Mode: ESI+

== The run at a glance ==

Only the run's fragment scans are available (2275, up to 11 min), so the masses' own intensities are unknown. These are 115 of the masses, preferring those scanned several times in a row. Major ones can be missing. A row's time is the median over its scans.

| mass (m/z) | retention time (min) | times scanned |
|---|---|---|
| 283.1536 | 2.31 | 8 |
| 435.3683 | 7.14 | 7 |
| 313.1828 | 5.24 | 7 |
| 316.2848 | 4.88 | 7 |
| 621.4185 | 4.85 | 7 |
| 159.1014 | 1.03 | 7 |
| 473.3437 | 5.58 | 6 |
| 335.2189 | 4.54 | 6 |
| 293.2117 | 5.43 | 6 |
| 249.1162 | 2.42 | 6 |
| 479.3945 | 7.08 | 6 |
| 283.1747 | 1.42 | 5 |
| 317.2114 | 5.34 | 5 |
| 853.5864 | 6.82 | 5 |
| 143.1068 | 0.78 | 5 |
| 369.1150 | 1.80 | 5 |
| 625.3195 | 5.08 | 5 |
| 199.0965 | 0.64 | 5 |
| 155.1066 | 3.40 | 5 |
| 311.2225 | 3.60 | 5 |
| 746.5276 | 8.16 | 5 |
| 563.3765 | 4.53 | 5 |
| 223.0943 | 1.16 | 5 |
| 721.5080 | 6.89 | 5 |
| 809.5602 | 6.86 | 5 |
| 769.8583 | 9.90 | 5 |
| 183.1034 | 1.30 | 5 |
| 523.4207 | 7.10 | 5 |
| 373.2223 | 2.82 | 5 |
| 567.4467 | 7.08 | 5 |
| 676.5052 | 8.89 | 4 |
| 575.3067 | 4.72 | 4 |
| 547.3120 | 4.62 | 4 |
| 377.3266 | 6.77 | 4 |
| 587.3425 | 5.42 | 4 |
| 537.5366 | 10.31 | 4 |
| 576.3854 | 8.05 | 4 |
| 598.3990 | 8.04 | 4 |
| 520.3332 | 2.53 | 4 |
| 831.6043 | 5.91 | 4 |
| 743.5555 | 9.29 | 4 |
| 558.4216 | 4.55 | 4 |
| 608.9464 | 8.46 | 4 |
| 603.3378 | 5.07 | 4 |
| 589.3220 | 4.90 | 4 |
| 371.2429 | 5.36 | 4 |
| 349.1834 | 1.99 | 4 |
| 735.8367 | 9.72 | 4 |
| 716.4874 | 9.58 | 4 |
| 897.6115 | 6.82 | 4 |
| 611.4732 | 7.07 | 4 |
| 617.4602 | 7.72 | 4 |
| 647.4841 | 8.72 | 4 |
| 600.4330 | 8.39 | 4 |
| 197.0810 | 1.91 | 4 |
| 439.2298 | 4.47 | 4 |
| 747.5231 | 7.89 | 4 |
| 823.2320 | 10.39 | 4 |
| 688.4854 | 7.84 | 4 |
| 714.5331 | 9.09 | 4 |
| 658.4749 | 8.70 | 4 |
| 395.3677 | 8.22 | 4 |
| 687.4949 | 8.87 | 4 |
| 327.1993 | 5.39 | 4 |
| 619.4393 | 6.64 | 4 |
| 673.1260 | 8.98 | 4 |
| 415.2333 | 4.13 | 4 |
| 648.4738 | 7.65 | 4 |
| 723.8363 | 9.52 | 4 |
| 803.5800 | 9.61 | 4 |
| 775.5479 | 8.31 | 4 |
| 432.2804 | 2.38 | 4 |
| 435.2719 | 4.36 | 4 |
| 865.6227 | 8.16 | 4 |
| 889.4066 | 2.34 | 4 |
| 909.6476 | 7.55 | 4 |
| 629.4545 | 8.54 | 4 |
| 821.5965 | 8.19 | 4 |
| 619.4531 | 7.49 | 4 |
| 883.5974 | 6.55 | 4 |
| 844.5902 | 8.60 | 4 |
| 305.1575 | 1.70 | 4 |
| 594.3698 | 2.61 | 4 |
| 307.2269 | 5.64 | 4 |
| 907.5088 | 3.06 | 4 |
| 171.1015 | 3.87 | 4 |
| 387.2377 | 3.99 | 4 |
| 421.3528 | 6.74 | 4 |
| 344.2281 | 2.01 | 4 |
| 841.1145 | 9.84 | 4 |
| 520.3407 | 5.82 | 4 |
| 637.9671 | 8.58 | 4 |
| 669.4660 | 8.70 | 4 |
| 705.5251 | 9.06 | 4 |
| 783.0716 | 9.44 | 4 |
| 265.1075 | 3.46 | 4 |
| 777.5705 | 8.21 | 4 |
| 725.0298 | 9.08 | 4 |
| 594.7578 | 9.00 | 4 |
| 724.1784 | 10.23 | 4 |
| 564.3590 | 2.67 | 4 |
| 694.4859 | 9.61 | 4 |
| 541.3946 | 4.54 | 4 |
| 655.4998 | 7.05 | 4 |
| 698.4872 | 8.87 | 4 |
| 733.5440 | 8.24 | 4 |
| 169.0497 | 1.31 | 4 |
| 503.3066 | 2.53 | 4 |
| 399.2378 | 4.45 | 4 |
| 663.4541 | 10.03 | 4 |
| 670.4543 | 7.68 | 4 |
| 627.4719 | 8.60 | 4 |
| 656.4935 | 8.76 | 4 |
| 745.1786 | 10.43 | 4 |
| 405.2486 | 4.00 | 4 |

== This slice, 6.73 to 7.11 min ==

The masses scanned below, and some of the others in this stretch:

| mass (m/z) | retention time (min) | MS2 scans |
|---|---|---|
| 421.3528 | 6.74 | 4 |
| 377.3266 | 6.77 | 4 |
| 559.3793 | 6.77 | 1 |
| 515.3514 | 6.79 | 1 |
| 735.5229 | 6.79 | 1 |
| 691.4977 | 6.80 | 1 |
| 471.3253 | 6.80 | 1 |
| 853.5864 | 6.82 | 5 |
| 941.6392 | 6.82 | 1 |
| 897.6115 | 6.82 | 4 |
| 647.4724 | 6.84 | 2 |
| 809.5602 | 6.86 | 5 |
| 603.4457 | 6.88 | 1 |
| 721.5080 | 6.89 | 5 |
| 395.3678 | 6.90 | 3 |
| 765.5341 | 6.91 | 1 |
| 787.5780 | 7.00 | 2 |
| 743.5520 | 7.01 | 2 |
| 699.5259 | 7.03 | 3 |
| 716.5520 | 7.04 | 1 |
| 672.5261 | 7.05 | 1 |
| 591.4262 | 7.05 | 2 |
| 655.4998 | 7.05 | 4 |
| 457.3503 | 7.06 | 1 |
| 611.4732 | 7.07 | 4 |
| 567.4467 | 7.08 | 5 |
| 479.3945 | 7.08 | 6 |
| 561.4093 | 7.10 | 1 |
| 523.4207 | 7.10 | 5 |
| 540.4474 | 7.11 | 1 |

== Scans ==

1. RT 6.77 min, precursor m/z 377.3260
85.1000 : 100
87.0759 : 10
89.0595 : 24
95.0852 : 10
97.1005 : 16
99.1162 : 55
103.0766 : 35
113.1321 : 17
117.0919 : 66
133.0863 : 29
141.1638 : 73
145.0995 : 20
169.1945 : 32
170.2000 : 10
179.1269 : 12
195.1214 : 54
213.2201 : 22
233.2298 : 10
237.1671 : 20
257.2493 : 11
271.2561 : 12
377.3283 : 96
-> Ion C21H45O5+, likely [M+H]+ of C21H44O5; structure open. This scan alone may not settle the call.
Peak assignments:
m/z 377.3283 C21H45O5+ (precursor)
m/z 179.1269 C8H19O4+ loss of C13H26O
m/z 169.1945 C12H25+
m/z 141.1638 C10H21+
m/z 117.0919 C6H13O2+
m/z 113.1321 C8H17+
m/z 99.1162 C7H15+
m/z 97.1005 C7H13+
m/z 95.0852 C7H11+
Structure candidates for C21H44O5 [M+H]+, most likely first:
2-[2-[2-(2-tridecoxyethoxy)ethoxy]ethoxy]ethanol, CCCCCCCCCCCCCOCCOCCOCCOCCO (0.28)
1-[2-[2-[2-(2-pentoxyethoxy)ethoxy]ethoxy]ethoxy]octane, CCCCCCCCOCCOCCOCCOCCOCCCCC (0.03)
1-[2-[2-[2-(2-hexoxyethoxy)ethoxy]ethoxy]ethoxy]heptane, CCCCCCCOCCOCCOCCOCCOCCCCCC (0.03)
none of these (0.66)

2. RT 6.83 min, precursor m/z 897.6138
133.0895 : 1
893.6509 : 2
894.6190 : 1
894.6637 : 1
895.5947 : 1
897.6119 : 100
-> Best ion formula, uncertain: C44H90NaO16+. Another ion of the same compound would help confirm this.

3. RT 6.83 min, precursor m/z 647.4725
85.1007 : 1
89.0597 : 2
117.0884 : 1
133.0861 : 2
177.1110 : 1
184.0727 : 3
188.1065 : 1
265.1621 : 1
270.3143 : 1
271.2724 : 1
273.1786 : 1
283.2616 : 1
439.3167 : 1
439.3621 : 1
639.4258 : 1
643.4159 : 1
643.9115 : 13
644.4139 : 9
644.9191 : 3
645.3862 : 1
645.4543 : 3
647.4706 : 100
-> By mass alone: 133.0861 C6H13O3+, 89.0597 C4H9O2+, 85.1007 C6H13+. Formula: undetermined. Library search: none.

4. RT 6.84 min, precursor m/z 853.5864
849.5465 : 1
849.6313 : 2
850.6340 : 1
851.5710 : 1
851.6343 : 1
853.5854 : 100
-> Best ion formula, uncertain: C42H86NaO15+. Another ion of the same compound would help confirm this.

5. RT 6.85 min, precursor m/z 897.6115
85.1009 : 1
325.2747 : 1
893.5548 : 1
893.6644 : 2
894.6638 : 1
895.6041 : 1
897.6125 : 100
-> Best ion formula, uncertain: C44H90NaO16+. Another ion of the same compound would help confirm this.

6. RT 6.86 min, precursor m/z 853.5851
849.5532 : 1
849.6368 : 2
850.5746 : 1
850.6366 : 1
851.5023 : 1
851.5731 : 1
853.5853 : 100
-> Best ion formula, uncertain: C42H86NaO15+. Another ion of the same compound would help confirm this.

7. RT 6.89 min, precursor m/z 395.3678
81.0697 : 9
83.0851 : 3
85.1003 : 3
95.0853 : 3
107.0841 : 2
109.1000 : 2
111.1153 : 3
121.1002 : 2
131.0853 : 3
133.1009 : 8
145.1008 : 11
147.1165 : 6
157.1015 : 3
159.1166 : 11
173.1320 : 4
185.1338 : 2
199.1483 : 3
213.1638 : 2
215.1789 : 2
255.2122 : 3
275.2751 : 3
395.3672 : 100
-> Best ion formula, uncertain: C29H47+. Likely class: Steroids and steroid derivatives.
Peak assignments:
m/z 395.3672 C29H47+ (precursor)
m/z 215.1789 C16H23+ loss of C13H24
m/z 213.1638 C16H21+ loss of C13H26
m/z 199.1483 C15H19+ loss of C14H28
m/z 173.1320 C13H17+
m/z 159.1166 C12H15+
m/z 157.1015 C12H13+
m/z 147.1165 C11H15+
m/z 145.1008 C11H13+
m/z 133.1009 C10H13+
m/z 131.0853 C10H11+
m/z 95.0853 C7H11+
m/z 85.1003 C6H13+
m/z 83.0851 C6H11+
m/z 81.0697 C6H9+
Structure candidates, most likely first:
Ikshusterol, CCC(CCC(C)C1CCC2C3C(O)C=C4CC(O)CCC4(C)C3CCC12C)C(C)C as [M+H-2H2O]+ (0.19)
Stigmast-4-ene-3,6-diol, CCC(CCC(C)C1CCC2C3CC(O)C4=CC(O)CCC4(C)C3CCC12C)C(C)C as [M+H-2H2O]+ (0.04)
CCC(CCC(C)C1CCC2C3C=CC4=CC=CCC4(C)C3CCC12C)C(C)C as [M+H]+ (0.04)
none of these (0.73)

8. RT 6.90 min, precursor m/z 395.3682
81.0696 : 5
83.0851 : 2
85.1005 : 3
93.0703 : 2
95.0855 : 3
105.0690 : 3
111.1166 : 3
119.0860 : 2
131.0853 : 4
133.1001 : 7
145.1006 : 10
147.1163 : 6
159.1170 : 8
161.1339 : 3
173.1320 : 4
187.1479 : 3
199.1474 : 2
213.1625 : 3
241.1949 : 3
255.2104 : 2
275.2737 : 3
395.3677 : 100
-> Best ion formula, uncertain: C29H47+. Likely class: Steroids and steroid derivatives.
Peak assignments:
m/z 395.3677 C29H47+ (precursor)
m/z 275.2737 C20H35+ loss of C9H12
m/z 255.2104 C19H27+ loss of C10H20
m/z 241.1949 C18H25+ loss of C11H22
m/z 199.1474 C15H19+ loss of C14H28
m/z 187.1479 C14H19+
m/z 173.1320 C13H17+
m/z 159.1170 C12H15+
m/z 147.1163 C11H15+
m/z 145.1006 C11H13+
m/z 131.0853 C10H11+
m/z 119.0860 C9H11+
m/z 111.1166 C8H15+
m/z 105.0690 C8H9+
m/z 95.0855 C7H11+
m/z 93.0703 C7H9+
m/z 85.1005 C6H13+
m/z 83.0851 C6H11+
m/z 81.0696 C6H9+
Structure candidates, most likely first:
Ikshusterol, CCC(CCC(C)C1CCC2C3C(O)C=C4CC(O)CCC4(C)C3CCC12C)C(C)C as [M+H-2H2O]+ (0.19)
Stigmast-4-ene-3,6-diol, CCC(CCC(C)C1CCC2C3CC(O)C4=CC(O)CCC4(C)C3CCC12C)C(C)C as [M+H-2H2O]+ (0.04)
CCC(CCC(C)C1CCC2C3C=CC4=CC=CCC4(C)C3CCC12C)C(C)C as [M+H]+ (0.04)
none of these (0.73)

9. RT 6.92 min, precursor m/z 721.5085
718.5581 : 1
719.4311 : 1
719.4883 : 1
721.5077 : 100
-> Best ion formula, uncertain: C36H74NaO12+. Another ion of the same compound would help confirm this.

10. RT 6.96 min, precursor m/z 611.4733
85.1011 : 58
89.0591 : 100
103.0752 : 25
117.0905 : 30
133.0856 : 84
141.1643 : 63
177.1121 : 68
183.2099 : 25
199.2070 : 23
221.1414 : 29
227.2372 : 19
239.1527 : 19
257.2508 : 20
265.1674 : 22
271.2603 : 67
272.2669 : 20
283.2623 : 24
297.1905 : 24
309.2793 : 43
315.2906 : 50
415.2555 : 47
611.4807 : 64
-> By mass alone: 141.1643 C10H21+, 103.0752 C5H11O2+, 89.0591 C4H9O2+, 85.1011 C6H13+. Often a marker: 89.0591 (polyethylene glycol unit); isomers are possible. Formula: undetermined. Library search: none.

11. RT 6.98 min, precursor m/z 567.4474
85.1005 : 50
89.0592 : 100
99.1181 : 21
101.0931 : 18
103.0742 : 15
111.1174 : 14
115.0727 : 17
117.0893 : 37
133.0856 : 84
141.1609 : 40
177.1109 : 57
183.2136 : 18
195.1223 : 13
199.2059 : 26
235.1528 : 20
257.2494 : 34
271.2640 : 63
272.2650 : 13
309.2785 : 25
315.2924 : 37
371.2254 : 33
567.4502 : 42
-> Best ion formula, uncertain: C30H63O9+. This scan alone may not settle the call.

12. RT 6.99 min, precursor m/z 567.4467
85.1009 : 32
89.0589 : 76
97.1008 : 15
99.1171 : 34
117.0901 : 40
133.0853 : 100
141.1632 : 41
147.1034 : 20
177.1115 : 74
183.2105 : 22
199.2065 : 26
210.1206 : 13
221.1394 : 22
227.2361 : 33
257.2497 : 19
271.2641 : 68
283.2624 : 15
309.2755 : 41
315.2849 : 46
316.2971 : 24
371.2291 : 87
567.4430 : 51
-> By mass alone: 141.1632 C10H21+, 99.1171 C7H15+, 97.1008 C7H13+, 85.1009 C6H13+. Formula: undetermined. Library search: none.

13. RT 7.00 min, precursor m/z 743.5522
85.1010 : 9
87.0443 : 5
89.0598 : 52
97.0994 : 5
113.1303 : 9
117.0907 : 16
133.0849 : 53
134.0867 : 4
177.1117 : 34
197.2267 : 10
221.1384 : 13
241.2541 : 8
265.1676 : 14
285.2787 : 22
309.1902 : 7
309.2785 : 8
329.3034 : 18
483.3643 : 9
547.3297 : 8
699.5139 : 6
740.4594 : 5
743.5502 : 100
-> Ion C38H79O13+, likely [M+H]+ of C38H78O13; structure open. Likely class: Organooxygen compounds.
Peak assignments:
m/z 743.5502 C38H79O13+ (precursor)
m/z 329.3034 C20H41O3+
m/z 309.2785 C20H37O2+
m/z 309.1902 C14H29O7+
m/z 285.2787 C18H37O2+
m/z 221.1384 C10H21O5+
m/z 197.2267 C14H29+
m/z 177.1117 C8H17O4+
m/z 117.0907 C6H13O2+
m/z 89.0598 C4H9O2+
m/z 87.0443 C4H7O2+
m/z 85.1010 C6H13+
Structure candidates for C38H78O13 [M+H]+, most likely first:
CCCCCCCCCCCCCCOCCOCCOCCOCCOCCOCCOCCOCCOCCOCCOCCOCCO (0.46)
none of these (0.54)

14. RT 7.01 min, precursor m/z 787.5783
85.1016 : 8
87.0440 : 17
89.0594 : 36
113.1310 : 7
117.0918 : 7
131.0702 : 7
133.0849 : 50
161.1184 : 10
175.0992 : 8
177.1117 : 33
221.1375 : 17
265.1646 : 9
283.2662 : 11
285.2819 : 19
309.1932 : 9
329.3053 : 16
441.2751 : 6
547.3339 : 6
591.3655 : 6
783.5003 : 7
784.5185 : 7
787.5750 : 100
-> Ion C40H83O14+, likely [M+H]+ of C40H82O14; structure open. Likely class: Organooxygen compounds.
Peak assignments:
m/z 787.5750 C40H83O14+ (precursor)
m/z 547.3339 C24H51O13+
m/z 329.3053 C20H41O3+
m/z 265.1646 C12H25O6+
m/z 221.1375 C10H21O5+
m/z 177.1117 C8H17O4+
m/z 133.0849 C6H13O3+
m/z 131.0702 C6H11O3+
m/z 117.0918 C6H13O2+
m/z 89.0594 C4H9O2+
m/z 87.0440 C4H7O2+
m/z 85.1016 C6H13+
Structure candidates for C40H82O14 [M+H]+, most likely first:
CCCCCCCCCCCCCCOCCOCCOCCOCCOCCOCCOCCOCCOCCOCCOCCOCCOCCO (0.35)
none of these (0.65)

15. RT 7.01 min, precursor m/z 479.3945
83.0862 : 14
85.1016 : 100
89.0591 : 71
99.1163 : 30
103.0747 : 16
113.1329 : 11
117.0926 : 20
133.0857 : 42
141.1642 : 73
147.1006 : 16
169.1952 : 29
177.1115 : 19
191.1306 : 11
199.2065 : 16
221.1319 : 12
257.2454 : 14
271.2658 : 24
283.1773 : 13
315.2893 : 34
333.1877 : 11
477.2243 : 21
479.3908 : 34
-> Ion C26H55O7+, likely [M+H]+ of C26H54O7; structure open. Likely class: Organooxygen compounds.
Peak assignments:
m/z 479.3908 C26H55O7+ (precursor)
m/z 315.2893 C19H39O3+ loss of C7H16O4
m/z 199.2065 C13H27O+
m/z 169.1952 C12H25+
m/z 147.1006 C7H15O3+
m/z 141.1642 C10H21+
m/z 113.1329 C8H17+
m/z 103.0747 C5H11O2+
m/z 99.1163 C7H15+
m/z 85.1016 C6H13+
m/z 83.0862 C6H11+
Structure candidates for C26H54O7 [M+H]+, most likely first:
CCCCCCCCCCCCCOCCOCCOCCOCCOCCOCCOC (0.18)
3,6,9,12,15,18-Hexaoxadotriacontan-1-ol, CCCCCCCCCCCCCCOCCOCCOCCOCCOCCOCCO (0.07)
none of these (0.75)

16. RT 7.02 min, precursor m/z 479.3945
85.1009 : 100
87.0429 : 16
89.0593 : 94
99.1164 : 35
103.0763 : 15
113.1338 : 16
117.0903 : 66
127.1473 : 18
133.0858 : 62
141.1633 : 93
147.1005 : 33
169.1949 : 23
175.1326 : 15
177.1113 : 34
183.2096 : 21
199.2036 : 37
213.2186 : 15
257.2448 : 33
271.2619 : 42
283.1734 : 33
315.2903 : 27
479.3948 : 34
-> Ion C26H55O7+, likely [M+H]+ of C26H54O7; structure open. Likely class: Organooxygen compounds.
Peak assignments:
m/z 479.3948 C26H55O7+ (precursor)
m/z 315.2903 C19H39O3+ loss of C7H16O4
m/z 271.2619 C17H35O2+
m/z 175.1326 C9H19O3+
m/z 169.1949 C12H25+
m/z 141.1633 C10H21+
m/z 127.1473 C9H19+
m/z 117.0903 C6H13O2+
m/z 103.0763 C5H11O2+
m/z 99.1164 C7H15+
m/z 85.1009 C6H13+
Structure candidates for C26H54O7 [M+H]+, most likely first:
CCCCCCCCCCCCCOCCOCCOCCOCCOCCOCCOC (0.18)
3,6,9,12,15,18-Hexaoxadotriacontan-1-ol, CCCCCCCCCCCCCCOCCOCCOCCOCCOCCOCCO (0.07)
none of these (0.75)

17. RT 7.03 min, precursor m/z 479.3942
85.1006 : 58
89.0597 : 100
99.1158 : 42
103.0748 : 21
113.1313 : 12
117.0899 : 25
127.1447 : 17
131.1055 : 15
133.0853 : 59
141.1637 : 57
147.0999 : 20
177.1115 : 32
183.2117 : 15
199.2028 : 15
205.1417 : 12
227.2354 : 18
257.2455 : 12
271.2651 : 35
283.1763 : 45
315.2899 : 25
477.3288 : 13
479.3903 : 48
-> Ion C26H55O7+, likely [M+H]+ of C26H54O7; structure open. Likely class: Organooxygen compounds.
Peak assignments:
m/z 479.3903 C26H55O7+ (precursor)
m/z 315.2899 C19H39O3+ loss of C7H16O4
m/z 283.1763 C12H27O7+ loss of C14H28
m/z 141.1637 C10H21+
m/z 103.0748 C5H11O2+
m/z 99.1158 C7H15+
m/z 85.1006 C6H13+
Structure candidates for C26H54O7 [M+H]+, most likely first:
CCCCCCCCCCCCCOCCOCCOCCOCCOCCOCCOC (0.18)
3,6,9,12,15,18-Hexaoxadotriacontan-1-ol, CCCCCCCCCCCCCCOCCOCCOCCOCCOCCOCCO (0.07)
none of these (0.75)

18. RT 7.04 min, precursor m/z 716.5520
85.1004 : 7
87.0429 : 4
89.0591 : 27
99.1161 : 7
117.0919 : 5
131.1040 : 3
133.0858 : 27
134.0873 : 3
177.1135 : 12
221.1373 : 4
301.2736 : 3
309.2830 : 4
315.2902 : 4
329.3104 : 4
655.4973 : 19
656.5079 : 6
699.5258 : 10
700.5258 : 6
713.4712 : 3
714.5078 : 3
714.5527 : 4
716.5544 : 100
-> Tentatively CCCCCCCCCCCCCCOCCOCCOCCOCCOCCOCCOCCOCCOCCOCCOCCO or a related isomer (C36H74O12, [M+NH4]+).
Peak assignments:
m/z 716.5544 C36H78NO12+ (precursor)
m/z 699.5258 C36H75O12+ loss of NH3
m/z 655.4973 C34H71O11+ loss of C2H7NO
m/z 315.2902 C19H39O3+
m/z 301.2736 C18H37O3+
m/z 221.1373 C10H21O5+
m/z 133.0858 C6H13O3+
m/z 117.0919 C6H13O2+
m/z 99.1161 C7H15+
m/z 89.0591 C4H9O2+
m/z 85.1004 C6H13+
Structure candidates for C36H74O12 [M+NH4]+, most likely first:
CCCCCCCCCCCCCCOCCOCCOCCOCCOCCOCCOCCOCCOCCOCCOCCO (0.38)
CCCCCCCCCCCCOCC(CC)OCCOCCOCCOCCOCCOCCOCCOCCOCCOCCO (0.07)
CCCCCCCCOCCOCCOCCOCCOCCOCCOCCOCCOCCOCCOCCOCCCCCC (0.04)
none of these (0.51)

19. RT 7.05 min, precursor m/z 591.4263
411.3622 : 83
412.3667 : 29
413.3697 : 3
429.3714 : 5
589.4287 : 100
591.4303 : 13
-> Ion C35H59O7+, likely [M+H]+ of C35H58O7; structure open.

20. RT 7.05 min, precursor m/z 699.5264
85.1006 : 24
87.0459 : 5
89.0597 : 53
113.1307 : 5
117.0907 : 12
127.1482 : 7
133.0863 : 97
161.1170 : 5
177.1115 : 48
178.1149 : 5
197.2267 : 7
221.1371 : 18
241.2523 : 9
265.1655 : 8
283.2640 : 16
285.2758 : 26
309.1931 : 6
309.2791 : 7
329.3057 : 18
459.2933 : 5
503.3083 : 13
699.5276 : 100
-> Appears at about the same time as scan 18, and the two masses fit one molecule, C36H74O12, as [M+NH4]+ there and [M+H]+ here. The ion is then C36H75O12+.
Peak assignments:
m/z 699.5276 C36H75O12+ (precursor)
m/z 503.3083 C22H47O12+ loss of C14H28
m/z 329.3057 C20H41O3+
m/z 309.2791 C20H37O2+
m/z 283.2640 C18H35O2+
m/z 265.1655 C12H25O6+
m/z 241.2523 C16H33O+
m/z 197.2267 C14H29+
m/z 177.1115 C8H17O4+
m/z 161.1170 C8H17O3+
m/z 133.0863 C6H13O3+
m/z 127.1482 C9H19+
m/z 117.0907 C6H13O2+
m/z 89.0597 C4H9O2+
m/z 85.1006 C6H13+
Structure candidates for C36H74O12 [M+H]+, most likely first:
CCCCCCCCCCCCCCOCCOCCOCCOCCOCCOCCOCCOCCOCCOCCOCCO (0.38)
none of these (0.62)

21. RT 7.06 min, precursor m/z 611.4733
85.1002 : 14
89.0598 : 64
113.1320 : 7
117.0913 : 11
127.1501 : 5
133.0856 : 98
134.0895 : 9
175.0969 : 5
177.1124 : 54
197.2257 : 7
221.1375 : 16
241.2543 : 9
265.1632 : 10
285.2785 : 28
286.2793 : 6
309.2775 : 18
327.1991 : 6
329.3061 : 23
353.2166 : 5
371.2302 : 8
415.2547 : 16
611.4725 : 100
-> [M+H]+ of C32H66O10; probably CCCCCCCCCCCCCCOCCOCCOCCOCCOCCOCCOCCOCCOCCO or a near isomer. Likely class: Organooxygen compounds.
Peak assignments:
m/z 611.4725 C32H67O10+ (precursor)
m/z 415.2547 C18H39O10+ loss of C14H28
m/z 353.2166 C16H33O8+
m/z 329.3061 C20H41O3+
m/z 309.2775 C20H37O2+
m/z 285.2785 C18H37O2+
m/z 221.1375 C10H21O5+
m/z 197.2257 C14H29+
m/z 177.1124 C8H17O4+
m/z 175.0969 C8H15O4+
m/z 133.0856 C6H13O3+
m/z 117.0913 C6H13O2+
m/z 113.1320 C8H17+
m/z 89.0598 C4H9O2+
m/z 85.1002 C6H13+

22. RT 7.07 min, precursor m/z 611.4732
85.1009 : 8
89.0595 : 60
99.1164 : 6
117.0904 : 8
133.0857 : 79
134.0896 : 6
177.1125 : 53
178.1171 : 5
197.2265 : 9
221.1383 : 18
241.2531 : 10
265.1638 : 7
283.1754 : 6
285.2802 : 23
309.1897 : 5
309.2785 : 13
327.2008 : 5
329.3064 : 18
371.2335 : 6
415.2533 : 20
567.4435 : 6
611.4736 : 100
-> [M+H]+ of C32H66O10; probably CCCCCCCCCCCCCCOCCOCCOCCOCCOCCOCCOCCOCCOCCO or a near isomer. Likely class: Organooxygen compounds.
Peak assignments:
m/z 611.4736 C32H67O10+ (precursor)
m/z 415.2533 C18H39O10+ loss of C14H28
m/z 329.3064 C20H41O3+
m/z 327.2008 C14H31O8+
m/z 309.2785 C20H37O2+
m/z 309.1897 C14H29O7+
m/z 283.1754 C12H27O7+
m/z 265.1638 C12H25O6+
m/z 241.2531 C16H33O+
m/z 221.1383 C10H21O5+
m/z 197.2265 C14H29+
m/z 177.1125 C8H17O4+
m/z 133.0857 C6H13O3+
m/z 117.0904 C6H13O2+
m/z 99.1164 C7H15+
m/z 89.0595 C4H9O2+
m/z 85.1009 C6H13+

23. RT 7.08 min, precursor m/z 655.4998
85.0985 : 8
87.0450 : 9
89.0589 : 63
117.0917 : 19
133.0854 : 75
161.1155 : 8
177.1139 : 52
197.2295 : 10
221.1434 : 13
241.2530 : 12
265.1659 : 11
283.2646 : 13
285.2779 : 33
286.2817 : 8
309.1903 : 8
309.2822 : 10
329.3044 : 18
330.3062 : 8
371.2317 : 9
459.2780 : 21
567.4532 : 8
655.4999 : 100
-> Best ion formula, uncertain: C34H71O11+. Likely class: Organooxygen compounds. This scan alone may not settle the call.
Peak assignments:
m/z 655.4999 C34H71O11+ (precursor)
m/z 459.2780 C20H43O11+ loss of C14H28
m/z 329.3044 C20H41O3+
m/z 309.1903 C14H29O7+
m/z 285.2779 C18H37O2+
m/z 241.2530 C16H33O+
m/z 133.0854 C6H13O3+
m/z 117.0917 C6H13O2+
m/z 89.0589 C4H9O2+
m/z 87.0450 C4H7O2+
Structure candidates for C34H70O11 [M+H]+, most likely first:
CCCCCCCCCCCCCCOCCOCCOCCOCCOCCOCCOCCOCCOCCOCCO (0.27)
none of these (0.73)

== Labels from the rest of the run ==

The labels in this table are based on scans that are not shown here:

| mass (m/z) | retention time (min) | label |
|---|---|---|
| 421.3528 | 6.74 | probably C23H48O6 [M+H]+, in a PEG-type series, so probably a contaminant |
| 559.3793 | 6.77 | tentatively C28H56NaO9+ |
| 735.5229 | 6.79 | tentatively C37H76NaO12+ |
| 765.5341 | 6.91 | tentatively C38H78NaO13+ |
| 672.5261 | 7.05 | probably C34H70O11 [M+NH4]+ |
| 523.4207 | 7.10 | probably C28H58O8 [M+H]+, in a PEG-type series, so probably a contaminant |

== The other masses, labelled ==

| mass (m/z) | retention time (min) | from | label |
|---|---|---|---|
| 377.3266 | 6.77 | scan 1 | probably C21H44O5 [M+H]+, in a PEG-type series, so probably a contaminant |
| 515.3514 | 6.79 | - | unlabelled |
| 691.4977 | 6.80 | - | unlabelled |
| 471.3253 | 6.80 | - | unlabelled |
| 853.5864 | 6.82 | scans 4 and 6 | tentatively C42H86NaO15+ |
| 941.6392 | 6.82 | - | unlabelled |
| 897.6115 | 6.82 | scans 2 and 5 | tentatively C44H90NaO16+ |
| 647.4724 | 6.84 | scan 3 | unlabelled |
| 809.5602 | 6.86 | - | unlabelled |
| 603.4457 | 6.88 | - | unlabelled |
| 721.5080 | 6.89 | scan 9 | tentatively C36H74NaO12+ |
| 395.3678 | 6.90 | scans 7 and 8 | tentatively C29H47+ |
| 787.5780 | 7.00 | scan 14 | probably C40H82O14 [M+H]+, in a PEG-type series, so probably a contaminant |
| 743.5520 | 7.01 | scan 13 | probably C38H78O13 [M+H]+, in a PEG-type series, so probably a contaminant |
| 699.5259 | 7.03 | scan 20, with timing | probably [M+H]+ of the molecule that gives 716.5520 (C36H74O12), usually a lab contaminant |
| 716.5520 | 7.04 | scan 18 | tentatively CCCCCCCCCCCCCCOCCOCCOCCOCCOCCOCCOCCOCCOCCOCCOCCO or an isomer, C36H74O12 [M+NH4]+, usually a lab contaminant |
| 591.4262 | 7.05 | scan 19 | probably C35H58O7 [M+H]+ |
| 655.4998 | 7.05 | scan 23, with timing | probably [M+H]+ of the molecule that gives 672.5261 (C34H70O11) |
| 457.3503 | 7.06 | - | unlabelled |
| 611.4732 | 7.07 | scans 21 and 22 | likely CCCCCCCCCCCCCCOCCOCCOCCOCCOCCOCCOCCOCCOCCO or an isomer, C32H66O10 [M+H]+, usually a lab contaminant |
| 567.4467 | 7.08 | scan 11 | tentatively C30H63O9+, in a PEG-type series, so probably a contaminant |
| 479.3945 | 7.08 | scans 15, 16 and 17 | probably C26H54O7 [M+H]+, in a PEG-type series, so probably a contaminant |
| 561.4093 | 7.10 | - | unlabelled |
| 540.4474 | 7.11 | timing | probably [M+NH4]+ of the molecule that gives 523.4207 (C28H58O8), in a PEG-type series, so probably a contaminant |

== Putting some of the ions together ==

- At 7.04 min, 2 masses probably come from one molecule, tentatively CCCCCCCCCCCCCCOCCOCCOCCOCCOCCOCCOCCOCCOCCOCCOCCO or an isomer (C36H74O12), usually a lab contaminant: 716.5520 [M+NH4]+ and 699.5259 [M+H]+.
- At 7.05 min, 2 masses probably come from one molecule, C34H70O11: 672.5261 [M+NH4]+ and 655.4998 [M+H]+.
- At 7.10 min, 2 masses probably come from one molecule, C28H58O8, in a PEG-type series, so probably a contaminant: 523.4207 [M+H]+ and 540.4474 [M+NH4]+.